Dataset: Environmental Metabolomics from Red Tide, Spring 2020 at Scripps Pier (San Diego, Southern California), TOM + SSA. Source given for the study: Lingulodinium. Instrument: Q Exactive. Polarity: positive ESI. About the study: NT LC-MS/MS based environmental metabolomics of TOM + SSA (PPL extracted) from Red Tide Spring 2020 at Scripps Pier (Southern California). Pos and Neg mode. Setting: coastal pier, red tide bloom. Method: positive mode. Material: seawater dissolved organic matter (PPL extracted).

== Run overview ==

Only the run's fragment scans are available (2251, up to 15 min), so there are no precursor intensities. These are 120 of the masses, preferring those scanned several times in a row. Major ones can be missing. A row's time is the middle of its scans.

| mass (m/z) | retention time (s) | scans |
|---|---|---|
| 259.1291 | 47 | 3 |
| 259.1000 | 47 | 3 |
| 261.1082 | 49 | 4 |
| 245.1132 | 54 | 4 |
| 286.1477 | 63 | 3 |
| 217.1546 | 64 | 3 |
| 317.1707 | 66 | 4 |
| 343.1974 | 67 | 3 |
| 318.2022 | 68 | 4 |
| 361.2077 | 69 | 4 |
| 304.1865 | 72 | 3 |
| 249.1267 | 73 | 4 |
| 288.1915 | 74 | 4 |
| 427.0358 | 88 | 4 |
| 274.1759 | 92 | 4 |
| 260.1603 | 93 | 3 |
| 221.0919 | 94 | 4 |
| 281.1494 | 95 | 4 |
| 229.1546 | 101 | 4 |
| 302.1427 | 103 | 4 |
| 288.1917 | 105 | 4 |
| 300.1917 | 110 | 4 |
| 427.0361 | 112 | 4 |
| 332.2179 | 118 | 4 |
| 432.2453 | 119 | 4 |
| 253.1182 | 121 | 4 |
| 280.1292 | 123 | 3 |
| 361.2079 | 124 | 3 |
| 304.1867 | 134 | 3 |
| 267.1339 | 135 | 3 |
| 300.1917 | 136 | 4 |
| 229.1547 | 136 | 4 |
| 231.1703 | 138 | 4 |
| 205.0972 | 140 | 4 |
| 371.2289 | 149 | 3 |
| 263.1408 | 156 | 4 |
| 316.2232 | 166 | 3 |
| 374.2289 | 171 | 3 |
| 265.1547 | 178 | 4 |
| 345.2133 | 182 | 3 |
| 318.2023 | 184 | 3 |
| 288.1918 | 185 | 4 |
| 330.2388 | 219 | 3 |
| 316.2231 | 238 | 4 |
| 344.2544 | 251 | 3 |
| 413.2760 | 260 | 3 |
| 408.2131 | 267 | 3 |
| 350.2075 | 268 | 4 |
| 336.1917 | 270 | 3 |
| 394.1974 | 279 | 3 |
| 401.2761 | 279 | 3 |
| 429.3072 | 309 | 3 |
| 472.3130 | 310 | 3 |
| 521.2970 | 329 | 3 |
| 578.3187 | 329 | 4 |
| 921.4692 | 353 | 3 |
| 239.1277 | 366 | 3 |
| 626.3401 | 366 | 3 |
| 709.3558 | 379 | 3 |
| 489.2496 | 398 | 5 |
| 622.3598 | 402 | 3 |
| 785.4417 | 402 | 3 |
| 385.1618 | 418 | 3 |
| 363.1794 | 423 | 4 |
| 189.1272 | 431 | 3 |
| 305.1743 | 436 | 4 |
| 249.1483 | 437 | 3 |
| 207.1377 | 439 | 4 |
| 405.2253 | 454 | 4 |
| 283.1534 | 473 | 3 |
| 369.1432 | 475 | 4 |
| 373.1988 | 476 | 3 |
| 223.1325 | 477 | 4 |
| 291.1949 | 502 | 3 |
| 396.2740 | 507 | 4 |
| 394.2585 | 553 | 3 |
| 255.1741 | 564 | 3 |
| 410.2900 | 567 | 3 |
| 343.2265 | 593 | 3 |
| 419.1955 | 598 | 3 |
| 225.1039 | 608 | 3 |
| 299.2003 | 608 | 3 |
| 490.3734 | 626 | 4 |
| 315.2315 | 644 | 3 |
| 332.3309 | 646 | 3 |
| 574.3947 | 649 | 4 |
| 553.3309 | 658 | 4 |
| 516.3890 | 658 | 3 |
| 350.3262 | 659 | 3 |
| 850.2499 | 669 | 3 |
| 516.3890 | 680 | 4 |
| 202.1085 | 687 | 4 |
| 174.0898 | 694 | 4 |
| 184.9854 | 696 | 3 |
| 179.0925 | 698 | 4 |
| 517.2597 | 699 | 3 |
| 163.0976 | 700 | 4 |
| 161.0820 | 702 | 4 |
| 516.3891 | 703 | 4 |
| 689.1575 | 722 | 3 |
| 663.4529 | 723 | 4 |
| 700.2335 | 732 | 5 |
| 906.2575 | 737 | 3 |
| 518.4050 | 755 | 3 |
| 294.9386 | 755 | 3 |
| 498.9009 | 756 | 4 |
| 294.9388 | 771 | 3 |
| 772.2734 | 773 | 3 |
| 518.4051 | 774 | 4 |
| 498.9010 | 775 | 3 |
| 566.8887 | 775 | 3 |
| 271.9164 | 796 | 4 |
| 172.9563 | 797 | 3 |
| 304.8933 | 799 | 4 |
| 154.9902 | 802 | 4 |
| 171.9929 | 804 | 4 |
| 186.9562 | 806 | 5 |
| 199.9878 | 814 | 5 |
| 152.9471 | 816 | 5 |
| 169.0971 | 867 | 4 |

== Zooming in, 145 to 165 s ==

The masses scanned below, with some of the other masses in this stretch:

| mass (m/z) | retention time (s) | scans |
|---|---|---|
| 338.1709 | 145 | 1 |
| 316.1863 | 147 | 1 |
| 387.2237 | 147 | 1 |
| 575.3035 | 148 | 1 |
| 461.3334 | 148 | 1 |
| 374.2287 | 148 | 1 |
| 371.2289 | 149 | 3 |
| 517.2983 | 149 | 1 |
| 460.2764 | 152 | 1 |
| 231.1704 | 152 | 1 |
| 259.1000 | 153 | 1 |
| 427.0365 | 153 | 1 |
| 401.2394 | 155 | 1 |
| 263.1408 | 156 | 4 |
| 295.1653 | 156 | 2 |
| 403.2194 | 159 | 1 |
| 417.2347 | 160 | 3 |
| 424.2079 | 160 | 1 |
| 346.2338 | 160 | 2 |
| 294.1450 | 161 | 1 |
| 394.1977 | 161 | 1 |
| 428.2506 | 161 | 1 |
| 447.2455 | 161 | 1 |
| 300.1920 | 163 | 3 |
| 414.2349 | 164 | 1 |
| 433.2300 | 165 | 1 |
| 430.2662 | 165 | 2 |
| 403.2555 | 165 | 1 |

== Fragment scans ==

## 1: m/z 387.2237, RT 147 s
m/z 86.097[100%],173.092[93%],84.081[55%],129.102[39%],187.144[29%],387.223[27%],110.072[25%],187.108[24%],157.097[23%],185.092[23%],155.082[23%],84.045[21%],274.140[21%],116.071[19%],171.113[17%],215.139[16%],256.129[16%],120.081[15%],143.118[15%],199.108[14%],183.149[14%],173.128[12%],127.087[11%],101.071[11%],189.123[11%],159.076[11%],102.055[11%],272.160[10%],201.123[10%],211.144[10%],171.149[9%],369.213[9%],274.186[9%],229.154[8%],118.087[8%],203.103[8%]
Best ion formula, uncertain: C17H31N4O6+.
Peak formulas, by exact mass: 84.045: C4H6NO+ | 84.081: C5H10N+ | 86.097: C5H12N+ | 101.071: C4H9N2O+ | 102.055: C4H8NO2+ | 110.072: C5H8N3+ | 116.071: C5H10NO2+ | 118.087: C5H12NO2+ | 127.087: C6H11N2O+ | 143.118: C7H15N2O+ | 155.082: C7H11N2O2+ | 157.097: C7H13N2O2+ | 159.076: C6H11N2O3+ | 171.113: C8H15N2O2+ | 171.149: C9H19N2O+ | 173.092: C7H13N2O3+ | 173.128: C8H17N2O2+ | 183.149: C10H19N2O+ | 185.092: C8H13N2O3+ | 187.108: C8H15N2O3+ | 187.144: C9H19N2O2+ | 189.123: C8H17N2O3+ | 199.108: C9H15N2O3+ | 201.123: C9H17N2O3+ | 203.103: C8H15N2O4+ | 211.144: C11H19N2O2+ | 215.139: C10H19N2O3+ | 229.154: C11H21N2O3+ | 256.129: C11H18N3O4+ | 272.160: C12H22N3O4+ | 274.140: C11H20N3O5+ | 369.213: C17H29N4O5+ (loss of H2O) | 387.223: C17H31N4O6+ (precursor)

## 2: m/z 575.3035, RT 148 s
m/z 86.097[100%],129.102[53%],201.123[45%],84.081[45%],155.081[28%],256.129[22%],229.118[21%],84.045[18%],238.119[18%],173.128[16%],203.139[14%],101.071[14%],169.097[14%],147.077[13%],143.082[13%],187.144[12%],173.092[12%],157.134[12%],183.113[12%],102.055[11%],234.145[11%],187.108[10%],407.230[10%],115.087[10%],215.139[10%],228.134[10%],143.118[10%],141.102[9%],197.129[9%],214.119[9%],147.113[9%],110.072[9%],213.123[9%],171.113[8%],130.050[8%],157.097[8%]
Best ion formula, uncertain: C24H43N6O10+. The call may need more than this one scan.
Peak formulas, by exact mass: 84.045: C4H6NO+ | 84.081: C5H10N+ | 86.097: C5H12N+ | 101.071: C4H9N2O+ | 102.055: C4H8NO2+ | 110.072: C5H8N3+ | 115.087: C5H11N2O+ | 130.050: C5H8NO3+ | 141.102: C7H13N2O+ | 143.082: C6H11N2O2+ | 143.118: C7H15N2O+ | 147.077: C5H11N2O3+ | 147.113: C6H15N2O2+ | 155.081: C7H11N2O2+ | 157.097: C7H13N2O2+ | 157.134: C8H17N2O+ | 169.097: C8H13N2O2+ | 171.113: C8H15N2O2+ | 173.092: C7H13N2O3+ | 173.128: C8H17N2O2+ | 183.113: C9H15N2O2+ | 187.108: C8H15N2O3+ | 187.144: C9H19N2O2+ | 197.129: C10H17N2O2+ | 201.123: C9H17N2O3+ | 203.139: C9H19N2O3+ | 213.123: C10H17N2O3+ | 214.119: C9H16N3O3+ | 215.139: C10H19N2O3+ | 228.134: C10H18N3O3+ | 229.118: C10H17N2O4+ | 234.145: C9H20N3O4+ | 238.119: C11H16N3O3+ | 256.129: C11H18N3O4+ | 407.230: C20H31N4O5+

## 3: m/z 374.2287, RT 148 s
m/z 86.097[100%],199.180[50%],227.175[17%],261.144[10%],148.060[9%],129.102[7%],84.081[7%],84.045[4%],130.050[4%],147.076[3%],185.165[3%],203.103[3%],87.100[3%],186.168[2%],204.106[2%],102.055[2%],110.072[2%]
Tentatively Ile-Ile-Glu, CCC(C)C(N)C(=O)NC(C(=O)NC(CCC(=O)O)C(=O)O)C(C)CC or a related isomer (C17H31N3O6, [M+H]+).
Peak formulas, by exact mass: 84.045: C4H6NO+ | 84.081: C5H10N+ | 86.097: C5H12N+ | 148.060: C5H10NO4+ | 199.180: C11H23N2O+ | 227.175: C12H23N2O2+ | 261.144: C11H21N2O5+
Possible structures for C17H31N3O6 [M+H]+ (probability): Ile-Ile-Glu, CCC(C)C(N)C(=O)NC(C(=O)NC(CCC(=O)O)C(=O)O)C(C)CC (0.16) | Leu-Leu-Glu, CC(C)CC(N)C(=O)NC(CC(C)C)C(=O)NC(CCC(=O)O)C(=O)O (0.10) | Ile-Leu-Glu, CCC(C)C(N)C(=O)NC(CC(C)C)C(=O)NC(CCC(=O)O)C(=O)O (0.07) | Leu-Ile-Glu, CCC(C)C(NC(=O)C(N)CC(C)C)C(=O)NC(CCC(=O)O)C(=O)O (0.05) | other (0.62)

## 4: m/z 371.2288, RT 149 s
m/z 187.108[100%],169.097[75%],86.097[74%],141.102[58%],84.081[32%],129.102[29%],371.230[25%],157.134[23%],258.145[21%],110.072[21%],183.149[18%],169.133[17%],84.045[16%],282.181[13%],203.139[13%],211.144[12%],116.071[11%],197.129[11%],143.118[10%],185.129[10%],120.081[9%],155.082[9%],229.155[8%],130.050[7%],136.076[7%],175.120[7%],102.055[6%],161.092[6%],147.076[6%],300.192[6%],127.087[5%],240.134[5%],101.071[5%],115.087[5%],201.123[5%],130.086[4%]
Likely formula C17H30N4O5 ([M+H]+, ion C17H31N4O5+).
Peak formulas, by exact mass: 84.045: C4H6NO+ | 84.081: C5H10N+ | 86.097: C5H12N+ | 101.071: C4H9N2O+ | 102.055: C4H8NO2+ | 110.072: C5H8N3+ | 115.087: C5H11N2O+ | 116.071: C5H10NO2+ | 127.087: C6H11N2O+ | 130.050: C5H8NO3+ | 130.086: C6H12NO2+ | 136.076: C8H10NO+ | 141.102: C7H13N2O+ | 143.118: C7H15N2O+ | 147.076: C5H11N2O3+ | 155.082: C7H11N2O2+ | 157.134: C8H17N2O+ | 161.092: C6H13N2O3+ | 169.097: C8H13N2O2+ | 169.133: C9H17N2O+ | 175.120: C6H15N4O2+ | 183.149: C10H19N2O+ | 185.129: C9H17N2O2+ | 187.108: C8H15N2O3+ | 197.129: C10H17N2O2+ | 201.123: C9H17N2O3+ | 203.139: C9H19N2O3+ | 211.144: C11H19N2O2+ | 229.155: C11H21N2O3+ | 240.134: C11H18N3O3+ | 258.145: C11H20N3O4+ | 282.181: C14H24N3O3+ (loss of C3H7NO2) | 300.192: C14H26N3O4+ (loss of C3H5NO) | 371.230: C17H31N4O5+ (precursor)

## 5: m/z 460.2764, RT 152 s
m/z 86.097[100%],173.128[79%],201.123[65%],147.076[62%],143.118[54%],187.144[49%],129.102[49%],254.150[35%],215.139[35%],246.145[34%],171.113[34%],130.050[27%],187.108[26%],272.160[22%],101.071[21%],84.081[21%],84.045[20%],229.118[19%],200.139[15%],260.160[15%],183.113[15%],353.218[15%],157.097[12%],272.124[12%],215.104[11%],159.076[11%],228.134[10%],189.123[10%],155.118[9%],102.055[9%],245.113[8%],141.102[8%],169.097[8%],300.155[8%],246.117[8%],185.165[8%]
Likely formula C20H37N5O7 ([M+H]+, ion C20H38N5O7+).
Peak formulas, by exact mass: 84.045: C4H6NO+ | 84.081: C5H10N+ | 86.097: C5H12N+ | 101.071: C4H9N2O+ | 102.055: C4H8NO2+ | 130.050: C5H8NO3+ | 141.102: C7H13N2O+ | 143.118: C7H15N2O+ | 147.076: C5H11N2O3+ | 155.118: C8H15N2O+ | 157.097: C7H13N2O2+ | 159.076: C6H11N2O3+ | 169.097: C8H13N2O2+ | 171.113: C8H15N2O2+ | 173.128: C8H17N2O2+ | 183.113: C9H15N2O2+ | 185.165: C10H21N2O+ | 187.108: C8H15N2O3+ | 187.144: C9H19N2O2+ | 189.123: C8H17N2O3+ | 200.139: C9H18N3O2+ | 201.123: C9H17N2O3+ | 215.139: C10H19N2O3+ | 228.134: C10H18N3O3+ | 229.118: C10H17N2O4+ | 245.113: C10H17N2O5+ | 246.145: C10H20N3O4+ | 254.150: C12H20N3O3+ | 260.160: C11H22N3O4+ | 272.124: C11H18N3O5+ | 272.160: C12H22N3O4+ | 300.155: C13H22N3O5+ | 353.218: C17H29N4O4+

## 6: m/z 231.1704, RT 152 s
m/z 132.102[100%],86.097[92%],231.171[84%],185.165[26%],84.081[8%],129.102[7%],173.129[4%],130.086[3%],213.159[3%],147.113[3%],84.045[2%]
Likely formula C11H22N2O3 ([M+H]+, ion C11H23N2O3+).
Peak formulas, by exact mass: 84.081: C5H10N+ | 86.097: C5H12N+ | 132.102: C6H14NO2+ (loss of C5H9NO) | 173.129: C8H17N2O2+ (loss of C3H6O) | 185.165: C10H21N2O+ (loss of CH2O2) | 231.171: C11H23N2O3+ (precursor)
Possible structures for C11H22N2O3 [M+H]+ (probability): Valylleucine, CC(C)CC(NC(=O)C(N)C(C)C)C(=O)O (0.25) | ValylIsoleucine, CCC(C)C(NC(=O)C(N)C(C)C)C(=O)O (0.11) | Leucylvaline, CC(C)CC(N)C(=O)NC(C(=O)O)C(C)C (0.04) | other (0.60)

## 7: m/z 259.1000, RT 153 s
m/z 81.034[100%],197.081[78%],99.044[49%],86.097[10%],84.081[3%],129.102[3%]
Formula candidates: C12H19O4S+, score 0.63. The first would be C12H18O4S as [M+H]+. Under C12H19O4S+: fragments: 197.081 C10H13O4+, 99.044 C5H7O2+, 81.034 C5H5O+.

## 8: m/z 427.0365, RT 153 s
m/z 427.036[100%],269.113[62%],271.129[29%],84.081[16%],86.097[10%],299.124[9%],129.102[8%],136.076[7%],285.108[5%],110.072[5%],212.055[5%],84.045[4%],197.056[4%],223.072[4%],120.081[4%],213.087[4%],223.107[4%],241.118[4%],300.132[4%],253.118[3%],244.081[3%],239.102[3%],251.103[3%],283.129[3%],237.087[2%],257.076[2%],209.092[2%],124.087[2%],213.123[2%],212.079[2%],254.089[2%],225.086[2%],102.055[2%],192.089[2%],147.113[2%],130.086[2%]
Fragments with one fitting formula: 136.076 C8H10NO+, 110.072 C5H8N3+, 86.097 C5H12N+, 84.081 C5H10N+, 84.045 C4H6NO+.

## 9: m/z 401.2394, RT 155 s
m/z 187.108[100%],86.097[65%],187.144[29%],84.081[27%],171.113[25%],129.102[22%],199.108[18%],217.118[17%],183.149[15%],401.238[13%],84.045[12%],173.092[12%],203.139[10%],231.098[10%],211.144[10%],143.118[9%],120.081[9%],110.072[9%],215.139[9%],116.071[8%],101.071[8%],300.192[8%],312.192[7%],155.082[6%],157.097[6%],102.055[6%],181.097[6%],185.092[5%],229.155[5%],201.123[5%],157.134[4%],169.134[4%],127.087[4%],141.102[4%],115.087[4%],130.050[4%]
Likely formula C18H32N4O6 ([M+H]+, ion C18H33N4O6+).
Peak formulas, by exact mass: 84.045: C4H6NO+ | 84.081: C5H10N+ | 86.097: C5H12N+ | 101.071: C4H9N2O+ | 102.055: C4H8NO2+ | 110.072: C5H8N3+ | 116.071: C5H10NO2+ | 143.118: C7H15N2O+ | 155.082: C7H11N2O2+ | 157.097: C7H13N2O2+ | 157.134: C8H17N2O+ | 169.134: C9H17N2O+ | 171.113: C8H15N2O2+ | 173.092: C7H13N2O3+ | 181.097: C9H13N2O2+ | 183.149: C10H19N2O+ | 185.092: C8H13N2O3+ | 187.108: C8H15N2O3+ | 187.144: C9H19N2O2+ | 199.108: C9H15N2O3+ | 201.123: C9H17N2O3+ | 203.139: C9H19N2O3+ | 211.144: C11H19N2O2+ | 215.139: C10H19N2O3+ | 217.118: C9H17N2O4+ | 229.155: C11H21N2O3+ | 231.098: C9H15N2O5+ | 300.192: C14H26N3O4+ | 312.192: C15H26N3O4+ (loss of C3H7NO2) | 401.238: C18H33N4O6+ (precursor)

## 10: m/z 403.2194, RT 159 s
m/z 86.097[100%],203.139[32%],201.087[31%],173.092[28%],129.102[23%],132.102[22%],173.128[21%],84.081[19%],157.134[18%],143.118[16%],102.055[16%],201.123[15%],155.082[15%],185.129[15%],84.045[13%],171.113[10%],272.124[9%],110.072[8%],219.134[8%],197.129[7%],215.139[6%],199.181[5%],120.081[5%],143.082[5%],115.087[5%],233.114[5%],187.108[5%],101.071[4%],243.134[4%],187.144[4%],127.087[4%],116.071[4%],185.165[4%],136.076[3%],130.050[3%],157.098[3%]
Likely formula C17H30N4O7 ([M+H]+, ion C17H31N4O7+).
Peak formulas, by exact mass: 84.045: C4H6NO+ | 84.081: C5H10N+ | 86.097: C5H12N+ | 101.071: C4H9N2O+ | 102.055: C4H8NO2+ | 110.072: C5H8N3+ | 115.087: C5H11N2O+ | 132.102: C6H14NO2+ | 143.082: C6H11N2O2+ | 143.118: C7H15N2O+ | 155.082: C7H11N2O2+ | 157.134: C8H17N2O+ | 171.113: C8H15N2O2+ | 173.092: C7H13N2O3+ | 173.128: C8H17N2O2+ | 185.129: C9H17N2O2+ | 187.108: C8H15N2O3+ | 187.144: C9H19N2O2+ | 197.129: C10H17N2O2+ | 199.181: C11H23N2O+ | 201.087: C8H13N2O4+ | 201.123: C9H17N2O3+ | 203.139: C9H19N2O3+ | 215.139: C10H19N2O3+ | 219.134: C9H19N2O4+ | 233.114: C9H17N2O5+ | 243.134: C11H19N2O4+ | 272.124: C11H18N3O5+

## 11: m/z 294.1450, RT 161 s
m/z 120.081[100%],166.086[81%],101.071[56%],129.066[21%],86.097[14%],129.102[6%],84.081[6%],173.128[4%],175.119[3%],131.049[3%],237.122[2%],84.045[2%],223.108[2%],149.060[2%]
[M+H]+ of C14H19N3O4; probably Ala-Gly-Phe, CC(N)C(=O)NCC(=O)NC(Cc1ccccc1)C(=O)O or a near isomer.
Peak formulas, by exact mass: 84.081: C5H10N+ | 86.097: C5H12N+ | 101.071: C4H9N2O+ | 129.066: C5H9N2O2+ | 166.086: C9H12NO2+

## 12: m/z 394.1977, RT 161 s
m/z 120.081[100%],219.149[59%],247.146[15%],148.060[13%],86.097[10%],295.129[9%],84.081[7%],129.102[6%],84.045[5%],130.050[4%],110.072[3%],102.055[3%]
[M+H]+ of C19H27N3O6; probably Val-Phe-Glu, CC(C)C(N)C(=O)NC(Cc1ccccc1)C(=O)NC(CCC(=O)O)C(=O)O or a near isomer. Likely class: Polypeptides.
Peak formulas, by exact mass: 84.045: C4H6NO+ | 84.081: C5H10N+ | 86.097: C5H12N+ | 130.050: C5H8NO3+ | 148.060: C5H10NO4+ | 219.149: C13H19N2O+ | 295.129: C14H19N2O5+ (loss of C5H9NO)

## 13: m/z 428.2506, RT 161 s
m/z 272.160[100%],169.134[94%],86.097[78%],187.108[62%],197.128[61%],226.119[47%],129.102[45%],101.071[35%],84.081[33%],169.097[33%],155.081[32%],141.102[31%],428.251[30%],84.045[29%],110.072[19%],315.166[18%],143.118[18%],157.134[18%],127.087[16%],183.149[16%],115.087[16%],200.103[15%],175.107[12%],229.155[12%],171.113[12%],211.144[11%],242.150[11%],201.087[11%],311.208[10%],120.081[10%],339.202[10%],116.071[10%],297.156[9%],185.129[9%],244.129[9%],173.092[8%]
Fragments with one fitting formula: 173.092 C7H13N2O3+, 171.113 C8H15N2O2+, 169.134 C9H17N2O+, 169.097 C8H13N2O2+, 157.134 C8H17N2O+, 155.081 C7H11N2O2+, 143.118 C7H15N2O+, 141.102 C7H13N2O+, 127.087 C6H11N2O+, 116.071 C5H10NO2+, 115.087 C5H11N2O+, 110.072 C5H8N3+, 101.071 C4H9N2O+, 86.097 C5H12N+, 84.081 C5H10N+, 84.045 C4H6NO+.

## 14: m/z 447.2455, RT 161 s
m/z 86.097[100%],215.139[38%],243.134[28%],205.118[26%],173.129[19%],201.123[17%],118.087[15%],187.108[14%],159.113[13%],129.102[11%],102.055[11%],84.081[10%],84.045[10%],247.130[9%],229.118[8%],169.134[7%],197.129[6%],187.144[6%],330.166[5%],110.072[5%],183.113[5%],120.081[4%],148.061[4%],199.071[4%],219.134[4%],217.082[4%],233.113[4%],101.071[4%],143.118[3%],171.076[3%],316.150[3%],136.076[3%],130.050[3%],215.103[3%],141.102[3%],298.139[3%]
Likely formula C19H34N4O8 ([M+H]+, ion C19H35N4O8+).
Peak formulas, by exact mass: 84.045: C4H6NO+ | 84.081: C5H10N+ | 86.097: C5H12N+ | 102.055: C4H8NO2+ | 110.072: C5H8N3+ | 118.087: C5H12NO2+ | 148.061: C5H10NO4+ | 159.113: C7H15N2O2+ | 169.134: C9H17N2O+ | 173.129: C8H17N2O2+ | 183.113: C9H15N2O2+ | 187.108: C8H15N2O3+ | 187.144: C9H19N2O2+ | 197.129: C10H17N2O2+ | 199.071: C8H11N2O4+ | 201.123: C9H17N2O3+ | 205.118: C8H17N2O4+ | 215.139: C10H19N2O3+ | 217.082: C8H13N2O5+ | 219.134: C9H19N2O4+ | 229.118: C10H17N2O4+ | 243.134: C11H19N2O4+ | 247.130: C10H19N2O5+ | 330.166: C14H24N3O6+

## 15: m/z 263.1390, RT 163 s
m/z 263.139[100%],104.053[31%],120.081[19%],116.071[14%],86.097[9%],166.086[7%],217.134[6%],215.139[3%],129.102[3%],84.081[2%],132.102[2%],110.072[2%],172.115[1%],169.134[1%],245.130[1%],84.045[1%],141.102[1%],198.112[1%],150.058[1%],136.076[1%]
Composition C14H19N2O3+; not identified further. This ion alone may not settle the call.
Peak formulas, by exact mass: 84.081: C5H10N+ | 86.097: C5H12N+ | 116.071: C5H10NO2+ | 132.102: C6H14NO2+ | 166.086: C9H12NO2+ (loss of C5H7NO) | 217.134: C13H17N2O+ (loss of CH2O2) | 263.139: C14H19N2O3+ (precursor)

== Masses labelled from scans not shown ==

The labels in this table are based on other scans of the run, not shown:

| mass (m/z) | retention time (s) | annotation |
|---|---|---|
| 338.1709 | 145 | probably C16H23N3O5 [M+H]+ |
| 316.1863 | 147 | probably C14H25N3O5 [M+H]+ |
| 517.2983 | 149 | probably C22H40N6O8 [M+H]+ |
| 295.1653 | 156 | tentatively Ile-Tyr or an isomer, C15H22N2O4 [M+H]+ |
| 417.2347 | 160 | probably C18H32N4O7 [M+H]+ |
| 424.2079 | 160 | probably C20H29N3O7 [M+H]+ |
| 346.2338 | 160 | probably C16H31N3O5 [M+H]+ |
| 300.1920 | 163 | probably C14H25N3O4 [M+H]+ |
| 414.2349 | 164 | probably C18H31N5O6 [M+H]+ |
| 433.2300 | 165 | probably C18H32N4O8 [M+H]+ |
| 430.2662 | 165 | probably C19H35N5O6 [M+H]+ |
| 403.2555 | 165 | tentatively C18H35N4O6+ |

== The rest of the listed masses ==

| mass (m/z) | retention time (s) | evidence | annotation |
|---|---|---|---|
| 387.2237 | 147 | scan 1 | tentatively C17H31N4O6+ |
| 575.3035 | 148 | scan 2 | tentatively C24H43N6O10+ |
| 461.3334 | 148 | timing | probably [2M+H]+ of the molecule that gives 231.1704 (C11H22N2O3) |
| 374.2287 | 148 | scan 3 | tentatively Ile-Ile-Glu or an isomer, C17H31N3O6 [M+H]+ |
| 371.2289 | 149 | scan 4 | probably C17H30N4O5 [M+H]+ |
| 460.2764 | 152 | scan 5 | probably C20H37N5O7 [M+H]+ |
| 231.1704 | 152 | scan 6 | probably C11H22N2O3 [M+H]+ |
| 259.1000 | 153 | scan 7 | not assigned |
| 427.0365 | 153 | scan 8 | not assigned |
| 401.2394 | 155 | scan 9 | probably C18H32N4O6 [M+H]+ |
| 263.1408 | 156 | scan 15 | probably C14H19N2O3+ |
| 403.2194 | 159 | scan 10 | probably C17H30N4O7 [M+H]+ |
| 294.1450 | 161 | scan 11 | likely Ala-Gly-Phe or an isomer, C14H19N3O4 [M+H]+ |
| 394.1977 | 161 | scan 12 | likely Val-Phe-Glu or an isomer, C19H27N3O6 [M+H]+ |
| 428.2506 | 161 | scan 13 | not assigned |
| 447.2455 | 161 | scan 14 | probably C19H34N4O8 [M+H]+ |

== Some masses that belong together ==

- At 152 s, 2 masses probably come from one molecule, C11H22N2O3: 231.1704 [M+H]+ and 461.3334 [2M+H]+.